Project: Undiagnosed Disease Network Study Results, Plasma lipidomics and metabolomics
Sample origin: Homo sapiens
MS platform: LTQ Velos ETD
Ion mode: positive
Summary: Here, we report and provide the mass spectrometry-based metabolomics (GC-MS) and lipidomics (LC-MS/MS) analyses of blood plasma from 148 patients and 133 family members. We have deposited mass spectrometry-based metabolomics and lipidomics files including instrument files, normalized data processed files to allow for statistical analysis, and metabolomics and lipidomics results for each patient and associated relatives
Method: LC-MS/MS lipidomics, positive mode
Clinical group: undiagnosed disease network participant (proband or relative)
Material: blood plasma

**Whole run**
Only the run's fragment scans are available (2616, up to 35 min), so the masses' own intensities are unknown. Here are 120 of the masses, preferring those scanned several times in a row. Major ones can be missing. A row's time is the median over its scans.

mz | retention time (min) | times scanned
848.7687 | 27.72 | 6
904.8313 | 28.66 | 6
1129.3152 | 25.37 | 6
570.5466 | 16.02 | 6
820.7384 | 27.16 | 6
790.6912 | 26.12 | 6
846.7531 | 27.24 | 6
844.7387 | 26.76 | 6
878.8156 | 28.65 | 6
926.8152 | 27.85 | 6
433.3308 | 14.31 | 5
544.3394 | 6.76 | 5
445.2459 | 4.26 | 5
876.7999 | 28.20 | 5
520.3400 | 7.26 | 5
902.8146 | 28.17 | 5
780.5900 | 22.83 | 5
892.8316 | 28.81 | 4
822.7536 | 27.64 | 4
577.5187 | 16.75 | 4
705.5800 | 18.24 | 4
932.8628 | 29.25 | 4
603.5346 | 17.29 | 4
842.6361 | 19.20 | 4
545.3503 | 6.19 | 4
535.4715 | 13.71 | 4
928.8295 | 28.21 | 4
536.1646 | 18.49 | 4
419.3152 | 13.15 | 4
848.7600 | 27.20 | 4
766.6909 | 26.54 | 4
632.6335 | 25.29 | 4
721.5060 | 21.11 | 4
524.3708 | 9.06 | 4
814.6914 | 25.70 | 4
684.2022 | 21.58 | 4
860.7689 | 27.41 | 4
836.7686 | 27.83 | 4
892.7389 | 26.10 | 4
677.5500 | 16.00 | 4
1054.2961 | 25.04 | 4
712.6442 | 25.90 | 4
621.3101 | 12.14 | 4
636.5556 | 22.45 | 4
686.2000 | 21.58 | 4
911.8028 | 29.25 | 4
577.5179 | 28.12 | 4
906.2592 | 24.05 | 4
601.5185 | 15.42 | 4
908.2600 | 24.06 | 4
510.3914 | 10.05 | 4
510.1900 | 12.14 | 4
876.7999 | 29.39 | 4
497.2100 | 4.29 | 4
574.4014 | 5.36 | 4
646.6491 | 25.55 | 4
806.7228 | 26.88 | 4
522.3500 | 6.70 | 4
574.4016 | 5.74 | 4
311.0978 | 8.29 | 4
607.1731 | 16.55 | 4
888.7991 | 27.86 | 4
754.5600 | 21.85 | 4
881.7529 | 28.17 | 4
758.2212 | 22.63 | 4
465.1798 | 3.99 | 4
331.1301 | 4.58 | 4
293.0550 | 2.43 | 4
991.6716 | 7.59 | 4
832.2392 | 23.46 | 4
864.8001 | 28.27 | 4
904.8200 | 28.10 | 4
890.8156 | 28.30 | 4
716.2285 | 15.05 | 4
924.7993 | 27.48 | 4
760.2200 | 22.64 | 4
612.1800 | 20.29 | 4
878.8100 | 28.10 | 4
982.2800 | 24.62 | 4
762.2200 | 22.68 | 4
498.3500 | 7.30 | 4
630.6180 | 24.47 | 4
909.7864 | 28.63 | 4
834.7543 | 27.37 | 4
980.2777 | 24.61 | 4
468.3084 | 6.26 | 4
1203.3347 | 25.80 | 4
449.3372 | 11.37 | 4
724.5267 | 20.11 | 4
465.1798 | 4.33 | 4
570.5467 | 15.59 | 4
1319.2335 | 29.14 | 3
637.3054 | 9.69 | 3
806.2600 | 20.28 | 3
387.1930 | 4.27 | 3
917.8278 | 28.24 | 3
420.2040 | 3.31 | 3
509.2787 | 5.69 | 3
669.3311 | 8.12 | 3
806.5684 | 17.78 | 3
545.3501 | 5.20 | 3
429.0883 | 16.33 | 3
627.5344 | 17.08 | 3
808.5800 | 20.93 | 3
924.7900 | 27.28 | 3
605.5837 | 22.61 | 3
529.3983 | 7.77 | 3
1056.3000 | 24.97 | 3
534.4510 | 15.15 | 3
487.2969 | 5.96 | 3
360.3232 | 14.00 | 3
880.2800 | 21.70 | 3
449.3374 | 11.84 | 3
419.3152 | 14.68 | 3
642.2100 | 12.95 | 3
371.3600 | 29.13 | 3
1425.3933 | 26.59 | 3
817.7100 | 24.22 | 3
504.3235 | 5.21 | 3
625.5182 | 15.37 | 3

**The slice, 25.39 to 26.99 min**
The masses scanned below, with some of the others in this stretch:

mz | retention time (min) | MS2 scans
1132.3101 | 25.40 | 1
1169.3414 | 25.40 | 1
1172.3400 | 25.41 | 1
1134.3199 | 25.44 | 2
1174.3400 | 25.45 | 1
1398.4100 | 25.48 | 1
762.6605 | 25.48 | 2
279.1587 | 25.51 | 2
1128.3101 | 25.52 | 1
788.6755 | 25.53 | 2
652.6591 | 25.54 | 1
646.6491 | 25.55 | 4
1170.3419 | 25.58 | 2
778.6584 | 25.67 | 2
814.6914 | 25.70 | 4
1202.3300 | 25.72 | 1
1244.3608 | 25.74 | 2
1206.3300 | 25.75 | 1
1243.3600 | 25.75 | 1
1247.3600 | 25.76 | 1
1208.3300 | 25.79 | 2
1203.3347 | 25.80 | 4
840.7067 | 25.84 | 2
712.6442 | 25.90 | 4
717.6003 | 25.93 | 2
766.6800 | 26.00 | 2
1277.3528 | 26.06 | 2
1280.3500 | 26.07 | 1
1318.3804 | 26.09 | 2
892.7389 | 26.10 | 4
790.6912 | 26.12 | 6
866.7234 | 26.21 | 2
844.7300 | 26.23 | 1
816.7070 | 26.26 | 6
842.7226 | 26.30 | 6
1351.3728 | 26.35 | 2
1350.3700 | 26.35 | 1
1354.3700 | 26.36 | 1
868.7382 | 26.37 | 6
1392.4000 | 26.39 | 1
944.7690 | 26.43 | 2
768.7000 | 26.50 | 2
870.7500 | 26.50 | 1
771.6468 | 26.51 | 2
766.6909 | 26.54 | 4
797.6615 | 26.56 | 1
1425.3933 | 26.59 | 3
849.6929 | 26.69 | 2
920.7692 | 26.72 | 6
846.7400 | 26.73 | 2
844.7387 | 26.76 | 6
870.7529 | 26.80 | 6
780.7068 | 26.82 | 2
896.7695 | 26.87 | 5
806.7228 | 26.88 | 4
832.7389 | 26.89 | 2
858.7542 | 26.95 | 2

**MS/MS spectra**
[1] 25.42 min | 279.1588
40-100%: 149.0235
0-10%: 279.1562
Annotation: Ion C16H23O4+, likely [M+H]+ of C16H22O4; structure open. Confidence 0.85. Class: Benzene and substituted derivatives.
Peak formulas, by exact mass:
279.1562: precursor
149.0235: C8H5O3+

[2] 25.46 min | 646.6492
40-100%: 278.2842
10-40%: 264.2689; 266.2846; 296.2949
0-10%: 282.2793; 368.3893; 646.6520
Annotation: The ion is C43H84NO2+. Confidence 0.99. Class: Sphingolipids.
Peak formulas, by exact mass:
646.6520: precursor
296.2949: C19H38NO+
278.2842: C19H36N+
266.2846: C18H36N+
264.2689: C18H34N+

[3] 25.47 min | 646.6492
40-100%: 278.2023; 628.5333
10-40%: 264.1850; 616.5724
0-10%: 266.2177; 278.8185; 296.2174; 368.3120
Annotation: The ion is C43H84NO2+. This scan alone may not settle the call. Some main peaks are unassigned, so the spectrum may be mixed.

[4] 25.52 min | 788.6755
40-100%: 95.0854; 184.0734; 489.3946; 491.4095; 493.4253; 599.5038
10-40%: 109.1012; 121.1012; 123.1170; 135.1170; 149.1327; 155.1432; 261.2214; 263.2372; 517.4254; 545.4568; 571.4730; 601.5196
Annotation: Level 3: TG 46:4 | C49H86O6 | [M+NH4]+.
Peak formulas, by exact mass:
601.5196: C39H69O4+
599.5038: C39H67O4+
571.4730: C37H63O4+
545.4568: C35H61O4+
517.4254: C33H57O4+
493.4253: C31H57O4+
491.4095: C31H55O4+
489.3946: C31H53O4+
263.2372: C18H31O+
261.2214: C18H29O+
155.1432: C10H19O+
149.1327: C11H17+
135.1170: C10H15+
123.1170: C9H15+
121.1012: C9H13+
109.1012: C8H13+
95.0854: C7H11+

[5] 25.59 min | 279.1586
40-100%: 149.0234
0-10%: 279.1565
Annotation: Ion C16H23O4+, likely [M+H]+ of C16H22O4; structure open. Confidence 0.95. Class: Benzene and substituted derivatives.
Peak formulas, by exact mass:
279.1565: precursor
149.0234: C8H5O3+
Ranked candidates for C16H22O4 [M+H]+:
Dibutyl phthalate, CCCCOC(=O)c1ccccc1C(=O)OCCCC (0.29)
Diisobutyl phthalate, CC(C)COC(=O)c1ccccc1C(=O)OCC(C)C (0.07)
Octyl hydrogen phthalate, CCCCCCCCOC(=O)c1ccccc1C(=O)O (0.07)
not listed (0.57)

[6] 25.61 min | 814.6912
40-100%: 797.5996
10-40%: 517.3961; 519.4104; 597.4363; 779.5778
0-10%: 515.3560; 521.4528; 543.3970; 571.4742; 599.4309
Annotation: Best ion formula, uncertain: C51H92NO6+. Some main peaks are unassigned, so the spectrum may be mixed.

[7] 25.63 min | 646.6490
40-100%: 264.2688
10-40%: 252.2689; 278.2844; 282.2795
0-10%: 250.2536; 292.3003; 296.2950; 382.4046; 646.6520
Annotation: Fragments are those of a ceramide. Mass fits Cer 18:1;O2/25:0, C43H85NO3, as [M+H-H2O]+.
Peak formulas, by exact mass:
646.6520: precursor
292.3003: C20H38N+
282.2795: C18H36NO+
278.2844: C19H36N+
264.2688: C18H34N+
252.2689: C17H34N+

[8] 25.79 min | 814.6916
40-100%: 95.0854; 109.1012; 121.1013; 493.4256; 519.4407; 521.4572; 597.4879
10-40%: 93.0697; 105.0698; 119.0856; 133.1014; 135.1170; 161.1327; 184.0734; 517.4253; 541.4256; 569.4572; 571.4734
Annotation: [M+NH4]+ of TG 48:5, C51H88O6 (rule-based lipid annotation).
Peak formulas, by exact mass:
597.4879: C39H65O4+
571.4734: C37H63O4+
569.4572: C37H61O4+
541.4256: C35H57O4+
521.4572: C33H61O4+
519.4407: C33H59O4+
517.4253: C33H57O4+
493.4256: C31H57O4+
161.1327: C12H17+
135.1170: C10H15+
133.1014: C10H13+
121.1013: C9H13+
119.0856: C9H11+
109.1012: C8H13+
105.0698: C8H9+
95.0854: C7H11+
93.0697: C7H9+

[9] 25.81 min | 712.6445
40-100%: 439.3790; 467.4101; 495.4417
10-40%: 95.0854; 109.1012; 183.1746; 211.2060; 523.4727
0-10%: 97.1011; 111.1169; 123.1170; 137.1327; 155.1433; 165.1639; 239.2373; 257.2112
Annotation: triacylglycerol; TG 40:0; C43H82O6; [M+NH4]+.
Peak formulas, by exact mass:
523.4727: C33H63O4+
495.4417: C31H59O4+
467.4101: C29H55O4+
439.3790: C27H51O4+
239.2373: C16H31O+
211.2060: C14H27O+
183.1746: C12H23O+
123.1170: C9H15+
109.1012: C8H13+
95.0854: C7H11+

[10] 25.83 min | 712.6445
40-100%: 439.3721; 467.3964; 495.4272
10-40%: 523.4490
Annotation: The ion is C43H86NO6+. Confidence 1.00. Class: Glycerolipids.

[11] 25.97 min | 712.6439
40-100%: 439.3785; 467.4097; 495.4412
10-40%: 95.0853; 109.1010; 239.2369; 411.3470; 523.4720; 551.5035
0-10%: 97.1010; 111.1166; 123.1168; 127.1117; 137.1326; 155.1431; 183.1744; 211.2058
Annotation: Level 3: TG 40:0 | C43H82O6 | [M+NH4]+.
Peak formulas, by exact mass:
551.5035: C35H67O4+
523.4720: C33H63O4+
495.4412: C31H59O4+
467.4097: C29H55O4+
439.3785: C27H51O4+
411.3470: C25H47O4+
239.2369: C16H31O+
211.2058: C14H27O+
183.1744: C12H23O+
155.1431: C10H19O+
137.1326: C10H17+
127.1117: C8H15O+
123.1168: C9H15+
109.1010: C8H13+
95.0853: C7H11+

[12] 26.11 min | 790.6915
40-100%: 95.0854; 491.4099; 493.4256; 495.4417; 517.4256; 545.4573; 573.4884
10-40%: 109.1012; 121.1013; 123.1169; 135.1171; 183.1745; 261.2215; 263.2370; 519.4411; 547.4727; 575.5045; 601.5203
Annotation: triacylglycerol; TG 46:3; C49H88O6; [M+NH4]+.
Peak formulas, by exact mass:
601.5203: C39H69O4+
575.5045: C37H67O4+
573.4884: C37H65O4+
547.4727: C35H63O4+
545.4573: C35H61O4+
519.4411: C33H59O4+
517.4256: C33H57O4+
495.4417: C31H59O4+
493.4256: C31H57O4+
491.4099: C31H55O4+
263.2370: C18H31O+
261.2215: C18H29O+
183.1745: C12H23O+
135.1171: C10H15+
123.1169: C9H15+
121.1013: C9H13+
109.1012: C8H13+
95.0854: C7H11+

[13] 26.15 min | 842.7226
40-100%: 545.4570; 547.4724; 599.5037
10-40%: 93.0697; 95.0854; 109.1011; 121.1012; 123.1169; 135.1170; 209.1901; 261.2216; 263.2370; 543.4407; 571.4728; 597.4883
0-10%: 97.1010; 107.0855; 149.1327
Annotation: Level 3: TG 50:5 | C53H92O6 | [M+NH4]+.
Peak formulas, by exact mass:
599.5037: C39H67O4+
597.4883: C39H65O4+
571.4728: C37H63O4+
547.4724: C35H63O4+
545.4570: C35H61O4+
543.4407: C35H59O4+
263.2370: C18H31O+
261.2216: C18H29O+
209.1901: C14H25O+
149.1327: C11H17+
135.1170: C10H15+
123.1169: C9H15+
121.1012: C9H13+
109.1011: C8H13+
107.0855: C8H11+
97.1010: C7H13+
95.0854: C7H11+
93.0697: C7H9+

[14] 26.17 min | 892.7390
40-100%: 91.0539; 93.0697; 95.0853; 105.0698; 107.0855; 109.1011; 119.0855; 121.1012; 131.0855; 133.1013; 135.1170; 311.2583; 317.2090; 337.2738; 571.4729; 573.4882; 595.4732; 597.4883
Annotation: Level 3: TG 54:8 | C57H94O6 | [M+NH4]+. Sum composition; the individual chains are not resolved.
Peak formulas, by exact mass:
597.4883: C39H65O4+
595.4732: C39H63O4+
573.4882: C37H65O4+
571.4729: C37H63O4+
337.2738: C21H37O3+
311.2583: C19H35O3+
135.1170: C10H15+
133.1013: C10H13+
131.0855: C10H11+
121.1012: C9H13+
119.0855: C9H11+
109.1011: C8H13+
107.0855: C8H11+
105.0698: C8H9+
95.0853: C7H11+
93.0697: C7H9+
91.0539: C7H7+

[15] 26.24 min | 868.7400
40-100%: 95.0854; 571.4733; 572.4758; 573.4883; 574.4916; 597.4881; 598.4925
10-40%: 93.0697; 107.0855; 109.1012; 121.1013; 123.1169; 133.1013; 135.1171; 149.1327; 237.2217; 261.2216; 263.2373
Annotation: triacylglycerol; TG 52:6; C55H94O6; [M+NH4]+.
Peak formulas, by exact mass:
597.4881: C39H65O4+
573.4883: C37H65O4+
571.4733: C37H63O4+
263.2373: C18H31O+
261.2216: C18H29O+
237.2217: C16H29O+
149.1327: C11H17+
135.1171: C10H15+
133.1013: C10H13+
123.1169: C9H15+
121.1013: C9H13+
109.1012: C8H13+
107.0855: C8H11+
95.0854: C7H11+
93.0697: C7H9+

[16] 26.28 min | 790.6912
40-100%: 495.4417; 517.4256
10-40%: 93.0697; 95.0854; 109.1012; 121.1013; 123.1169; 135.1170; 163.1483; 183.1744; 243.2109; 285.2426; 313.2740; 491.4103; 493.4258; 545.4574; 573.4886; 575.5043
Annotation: triacylglycerol; TG 46:3; C49H88O6; [M+NH4]+.
Peak formulas, by exact mass:
575.5043: C37H67O4+
573.4886: C37H65O4+
545.4574: C35H61O4+
517.4256: C33H57O4+
495.4417: C31H59O4+
493.4258: C31H57O4+
491.4103: C31H55O4+
313.2740: C19H37O3+
285.2426: C17H33O3+
243.2109: C18H27+
183.1744: C12H23O+
163.1483: C12H19+
135.1170: C10H15+
123.1169: C9H15+
121.1013: C9H13+
109.1012: C8H13+
95.0854: C7H11+
93.0697: C7H9+

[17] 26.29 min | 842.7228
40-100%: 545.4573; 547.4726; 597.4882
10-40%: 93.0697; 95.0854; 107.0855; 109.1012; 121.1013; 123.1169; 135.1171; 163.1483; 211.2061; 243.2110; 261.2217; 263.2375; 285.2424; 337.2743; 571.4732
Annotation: Level 3: TG 50:5 | C53H92O6 | [M+NH4]+.
Peak formulas, by exact mass:
597.4882: C39H65O4+
571.4732: C37H63O4+
547.4726: C35H63O4+
545.4573: C35H61O4+
337.2743: C21H37O3+
285.2424: C17H33O3+
263.2375: C18H31O+
261.2217: C18H29O+
243.2110: C18H27+
211.2061: C14H27O+
163.1483: C12H19+
135.1171: C10H15+
123.1169: C9H15+
121.1013: C9H13+
109.1012: C8H13+
107.0855: C8H11+
95.0854: C7H11+
93.0697: C7H9+

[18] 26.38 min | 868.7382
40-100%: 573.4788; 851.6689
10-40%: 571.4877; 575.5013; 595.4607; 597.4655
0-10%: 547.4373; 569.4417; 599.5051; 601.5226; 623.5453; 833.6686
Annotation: Best ion formula, uncertain: C55H98NO6+. Some main peaks are unassigned, so the spectrum may be mixed.

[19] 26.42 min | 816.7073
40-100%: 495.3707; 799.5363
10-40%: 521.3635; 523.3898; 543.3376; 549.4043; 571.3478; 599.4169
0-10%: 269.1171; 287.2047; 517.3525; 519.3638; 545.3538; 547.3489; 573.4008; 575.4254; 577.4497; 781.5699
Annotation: Best ion formula, uncertain: C51H94NO6+.

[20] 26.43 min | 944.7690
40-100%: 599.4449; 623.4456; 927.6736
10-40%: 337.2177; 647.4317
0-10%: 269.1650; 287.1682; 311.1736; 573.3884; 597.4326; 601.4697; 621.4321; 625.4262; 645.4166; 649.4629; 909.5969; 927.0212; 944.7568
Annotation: Best ion formula, uncertain: C61H102NO6+. This scan alone may not settle the call. Some main peaks are unassigned, so the spectrum may be mixed.

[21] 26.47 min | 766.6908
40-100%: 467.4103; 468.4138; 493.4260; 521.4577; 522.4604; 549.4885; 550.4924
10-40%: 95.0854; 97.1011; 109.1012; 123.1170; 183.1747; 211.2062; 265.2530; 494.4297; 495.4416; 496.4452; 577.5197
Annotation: Level 3: TG 44:1 | C47H88O6 | [M+NH4]+.
Peak formulas, by exact mass:
577.5197: C37H69O4+
549.4885: C35H65O4+
521.4577: C33H61O4+
495.4416: C31H59O4+
493.4260: C31H57O4+
467.4103: C29H55O4+
265.2530: C18H33O+
211.2062: C14H27O+
183.1747: C12H23O+
123.1170: C9H15+
109.1012: C8H13+
97.1011: C7H13+
95.0854: C7H11+

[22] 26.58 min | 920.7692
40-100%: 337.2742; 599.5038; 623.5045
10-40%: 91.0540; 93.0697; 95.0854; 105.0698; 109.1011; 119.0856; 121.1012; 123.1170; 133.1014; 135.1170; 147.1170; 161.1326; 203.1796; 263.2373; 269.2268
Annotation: Level 3: TG 56:8 | C59H98O6 | [M+NH4]+.
Peak formulas, by exact mass:
623.5045: C41H67O4+
599.5038: C39H67O4+
337.2742: C21H37O3+
269.2268: C20H29+
263.2373: C18H31O+
203.1796: C15H23+
161.1326: C12H17+
147.1170: C11H15+
135.1170: C10H15+
133.1014: C10H13+
123.1170: C9H15+
121.1012: C9H13+
119.0856: C9H11+
109.1011: C8H13+
105.0698: C8H9+
95.0854: C7H11+
93.0697: C7H9+
91.0540: C7H7+

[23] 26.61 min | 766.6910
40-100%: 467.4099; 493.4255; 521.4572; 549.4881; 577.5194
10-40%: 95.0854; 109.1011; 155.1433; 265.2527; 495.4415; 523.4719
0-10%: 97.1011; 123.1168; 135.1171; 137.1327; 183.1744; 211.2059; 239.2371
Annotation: triacylglycerol; TG 44:1; C47H88O6; [M+NH4]+.
Peak formulas, by exact mass:
577.5194: C37H69O4+
549.4881: C35H65O4+
523.4719: C33H63O4+
521.4572: C33H61O4+
495.4415: C31H59O4+
493.4255: C31H57O4+
467.4099: C29H55O4+
265.2527: C18H33O+
239.2371: C16H31O+
211.2059: C14H27O+
183.1744: C12H23O+
155.1433: C10H19O+
137.1327: C10H17+
135.1171: C10H15+
123.1168: C9H15+
109.1011: C8H13+
97.1011: C7H13+
95.0854: C7H11+

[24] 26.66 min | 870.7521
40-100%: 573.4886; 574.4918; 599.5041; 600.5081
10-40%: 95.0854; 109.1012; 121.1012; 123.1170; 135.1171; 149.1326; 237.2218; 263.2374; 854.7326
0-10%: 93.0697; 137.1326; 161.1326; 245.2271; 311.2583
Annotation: [M+NH4]+ of TG 52:5, C55H96O6 (rule-based lipid annotation).
Peak formulas, by exact mass:
854.7326: C55H98O6+•
599.5041: C39H67O4+
573.4886: C37H65O4+
311.2583: C19H35O3+
263.2374: C18H31O+
245.2271: C18H29+
237.2218: C16H29O+
161.1326: C12H17+
149.1326: C11H17+
137.1326: C10H17+
135.1171: C10H15+
123.1170: C9H15+
121.1012: C9H13+
109.1012: C8H13+
95.0854: C7H11+
93.0697: C7H9+

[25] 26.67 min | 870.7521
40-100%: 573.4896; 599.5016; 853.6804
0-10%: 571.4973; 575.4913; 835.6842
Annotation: Lipid: TG 52:5 (C55H96O6, [M+NH4]+).
Peak formulas, by exact mass:
599.5016: C39H67O4+
573.4896: C37H65O4+

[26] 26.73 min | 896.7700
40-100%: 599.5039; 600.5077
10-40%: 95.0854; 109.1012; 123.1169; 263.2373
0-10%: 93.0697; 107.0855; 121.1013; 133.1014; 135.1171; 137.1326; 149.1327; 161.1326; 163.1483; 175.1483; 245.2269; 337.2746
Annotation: [M+NH4]+ of TG 54:6, C57H98O6 (rule-based lipid annotation).
Peak formulas, by exact mass:
599.5039: C39H67O4+
337.2746: C21H37O3+
263.2373: C18H31O+
245.2269: C18H29+
175.1483: C13H19+
163.1483: C12H19+
161.1326: C12H17+
149.1327: C11H17+
137.1326: C10H17+
135.1171: C10H15+
133.1014: C10H13+
123.1169: C9H15+
121.1013: C9H13+
109.1012: C8H13+
107.0855: C8H11+
95.0854: C7H11+
93.0697: C7H9+

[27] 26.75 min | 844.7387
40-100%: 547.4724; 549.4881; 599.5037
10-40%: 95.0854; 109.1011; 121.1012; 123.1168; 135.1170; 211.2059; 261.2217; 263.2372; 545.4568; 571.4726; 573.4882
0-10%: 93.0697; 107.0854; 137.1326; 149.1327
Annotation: [M+NH4]+ of TG 50:4, C53H94O6 (rule-based lipid annotation).
Peak formulas, by exact mass:
599.5037: C39H67O4+
573.4882: C37H65O4+
571.4726: C37H63O4+
549.4881: C35H65O4+
547.4724: C35H63O4+
545.4568: C35H61O4+
263.2372: C18H31O+
261.2217: C18H29O+
211.2059: C14H27O+
149.1327: C11H17+
137.1326: C10H17+
135.1170: C10H15+
123.1168: C9H15+
121.1012: C9H13+
109.1011: C8H13+
107.0854: C8H11+
95.0854: C7H11+
93.0697: C7H9+

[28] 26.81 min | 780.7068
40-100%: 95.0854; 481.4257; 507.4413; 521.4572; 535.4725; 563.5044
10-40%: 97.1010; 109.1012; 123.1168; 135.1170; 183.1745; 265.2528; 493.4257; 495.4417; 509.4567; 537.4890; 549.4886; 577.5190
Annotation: [M+NH4]+ of TG 45:1, C48H90O6 (rule-based lipid annotation). Only the total of carbons and double bonds is known.
Peak formulas, by exact mass:
577.5190: C37H69O4+
563.5044: C36H67O4+
549.4886: C35H65O4+
537.4890: C34H65O4+
535.4725: C34H63O4+
521.4572: C33H61O4+
509.4567: C32H61O4+
507.4413: C32H59O4+
495.4417: C31H59O4+
493.4257: C31H57O4+
481.4257: C30H57O4+
265.2528: C18H33O+
183.1745: C12H23O+
135.1170: C10H15+
123.1168: C9H15+
109.1012: C8H13+
97.1010: C7H13+
95.0854: C7H11+

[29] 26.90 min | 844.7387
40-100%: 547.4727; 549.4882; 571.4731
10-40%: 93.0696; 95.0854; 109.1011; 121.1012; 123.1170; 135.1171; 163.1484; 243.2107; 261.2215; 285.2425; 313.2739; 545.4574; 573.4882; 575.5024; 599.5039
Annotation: Level 3: TG 50:4 | C53H94O6 | [M+NH4]+.
Peak formulas, by exact mass:
599.5039: C39H67O4+
575.5024: C37H67O4+
573.4882: C37H65O4+
571.4731: C37H63O4+
549.4882: C35H65O4+
547.4727: C35H63O4+
545.4574: C35H61O4+
313.2739: C19H37O3+
285.2425: C17H33O3+
261.2215: C18H29O+
243.2107: C18H27+
163.1484: C12H19+
135.1171: C10H15+
123.1170: C9H15+
121.1012: C9H13+
109.1011: C8H13+
95.0854: C7H11+
93.0696: C7H9+

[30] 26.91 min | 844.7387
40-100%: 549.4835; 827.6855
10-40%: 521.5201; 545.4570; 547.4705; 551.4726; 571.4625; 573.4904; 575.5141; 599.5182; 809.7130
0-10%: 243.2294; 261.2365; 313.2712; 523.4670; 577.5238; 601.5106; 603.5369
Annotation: Lipid: TG 50:4 (C53H94O6, [M+NH4]+).
Peak formulas, by exact mass:
603.5369: C39H71O4+
547.4705: C35H63O4+
545.4570: C35H61O4+

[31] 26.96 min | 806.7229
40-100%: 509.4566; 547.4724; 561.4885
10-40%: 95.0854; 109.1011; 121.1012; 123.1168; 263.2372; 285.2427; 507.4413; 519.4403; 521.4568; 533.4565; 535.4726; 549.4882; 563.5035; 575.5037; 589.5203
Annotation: triacylglycerol; TG 47:2; C50H92O6; [M+NH4]+.
Peak formulas, by exact mass:
589.5203: C38H69O4+
575.5037: C37H67O4+
563.5035: C36H67O4+
561.4885: C36H65O4+
549.4882: C35H65O4+
547.4724: C35H63O4+
535.4726: C34H63O4+
533.4565: C34H61O4+
521.4568: C33H61O4+
519.4403: C33H59O4+
509.4566: C32H61O4+
507.4413: C32H59O4+
285.2427: C17H33O3+
263.2372: C18H31O+
123.1168: C9H15+
121.1012: C9H13+
109.1011: C8H13+
95.0854: C7H11+

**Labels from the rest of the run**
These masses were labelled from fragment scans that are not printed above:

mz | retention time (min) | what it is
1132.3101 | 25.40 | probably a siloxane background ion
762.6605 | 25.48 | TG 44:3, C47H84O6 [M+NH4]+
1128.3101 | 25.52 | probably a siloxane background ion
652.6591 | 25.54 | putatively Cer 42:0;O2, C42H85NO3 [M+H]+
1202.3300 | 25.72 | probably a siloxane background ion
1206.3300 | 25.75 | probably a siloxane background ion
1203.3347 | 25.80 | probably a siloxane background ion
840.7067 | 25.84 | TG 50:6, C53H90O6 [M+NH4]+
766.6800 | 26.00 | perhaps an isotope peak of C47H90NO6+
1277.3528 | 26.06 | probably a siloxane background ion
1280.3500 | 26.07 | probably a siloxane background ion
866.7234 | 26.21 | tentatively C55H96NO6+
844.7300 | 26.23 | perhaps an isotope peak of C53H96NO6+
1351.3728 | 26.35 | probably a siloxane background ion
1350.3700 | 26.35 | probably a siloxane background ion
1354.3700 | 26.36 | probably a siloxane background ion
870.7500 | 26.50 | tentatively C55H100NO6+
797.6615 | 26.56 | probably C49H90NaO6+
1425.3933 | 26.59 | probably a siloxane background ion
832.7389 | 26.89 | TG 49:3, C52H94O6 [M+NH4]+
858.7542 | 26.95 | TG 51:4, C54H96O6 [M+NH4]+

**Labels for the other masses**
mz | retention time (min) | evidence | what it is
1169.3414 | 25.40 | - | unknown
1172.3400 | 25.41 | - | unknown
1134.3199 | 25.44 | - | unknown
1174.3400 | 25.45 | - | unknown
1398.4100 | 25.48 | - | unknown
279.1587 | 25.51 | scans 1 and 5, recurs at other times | probably C16H22O4 [M+H]+ (perhaps background, or a peak's tail)
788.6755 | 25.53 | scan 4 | TG 46:4, C49H86O6 [M+NH4]+
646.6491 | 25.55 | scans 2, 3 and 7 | Cer 18:1;O2/25:0, C43H85NO3 [M+H-H2O]+
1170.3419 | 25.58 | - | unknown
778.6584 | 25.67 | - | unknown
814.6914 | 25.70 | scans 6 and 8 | TG 48:5, C51H88O6 [M+NH4]+
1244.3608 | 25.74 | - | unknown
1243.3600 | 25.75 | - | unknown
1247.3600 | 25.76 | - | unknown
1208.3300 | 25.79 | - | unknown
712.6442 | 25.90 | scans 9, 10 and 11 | TG 40:0, C43H82O6 [M+NH4]+
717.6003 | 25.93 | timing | probably [M+Na]+ of the molecule that gives 712.6442 (TG 40:0)
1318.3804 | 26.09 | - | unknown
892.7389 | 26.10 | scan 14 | TG 54:8, C57H94O6 [M+NH4]+
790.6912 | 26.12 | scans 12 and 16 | TG 46:3, C49H88O6 [M+NH4]+
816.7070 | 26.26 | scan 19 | tentatively C51H94NO6+
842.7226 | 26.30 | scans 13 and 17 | TG 50:5, C53H92O6 [M+NH4]+
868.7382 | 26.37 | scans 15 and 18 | TG 52:6, C55H94O6 [M+NH4]+
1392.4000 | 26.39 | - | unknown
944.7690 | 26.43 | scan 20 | tentatively C61H102NO6+ (the spectrum may be mixed)
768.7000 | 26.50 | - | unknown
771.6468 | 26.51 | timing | probably [M+Na]+ of the molecule that gives 766.6909 (TG 44:1)
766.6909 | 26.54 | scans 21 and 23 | TG 44:1, C47H88O6 [M+NH4]+
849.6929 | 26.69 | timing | probably [M+Na]+ of the molecule that gives 844.7387 (TG 50:4)
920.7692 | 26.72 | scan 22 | TG 56:8, C59H98O6 [M+NH4]+
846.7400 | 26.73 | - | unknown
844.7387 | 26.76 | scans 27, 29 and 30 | TG 50:4, C53H94O6 [M+NH4]+
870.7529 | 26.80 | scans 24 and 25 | TG 52:5, C55H96O6 [M+NH4]+
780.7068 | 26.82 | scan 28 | TG 45:1, C48H90O6 [M+NH4]+
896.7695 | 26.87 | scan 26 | TG 54:6, C57H98O6 [M+NH4]+
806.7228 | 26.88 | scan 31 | TG 47:2, C50H92O6 [M+NH4]+

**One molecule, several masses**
- At 25.90 min, 2 masses probably come from one molecule, TG 40:0 (C43H82O6): 712.6442 [M+NH4]+ and 717.6003 [M+Na]+.
- At 26.54 min, 2 masses probably come from one molecule, TG 44:1 (C47H88O6): 766.6909 [M+NH4]+ and 771.6468 [M+Na]+.
- At 26.76 min, 2 masses probably come from one molecule, TG 50:4 (C53H94O6): 844.7387 [M+NH4]+ and 849.6929 [M+Na]+.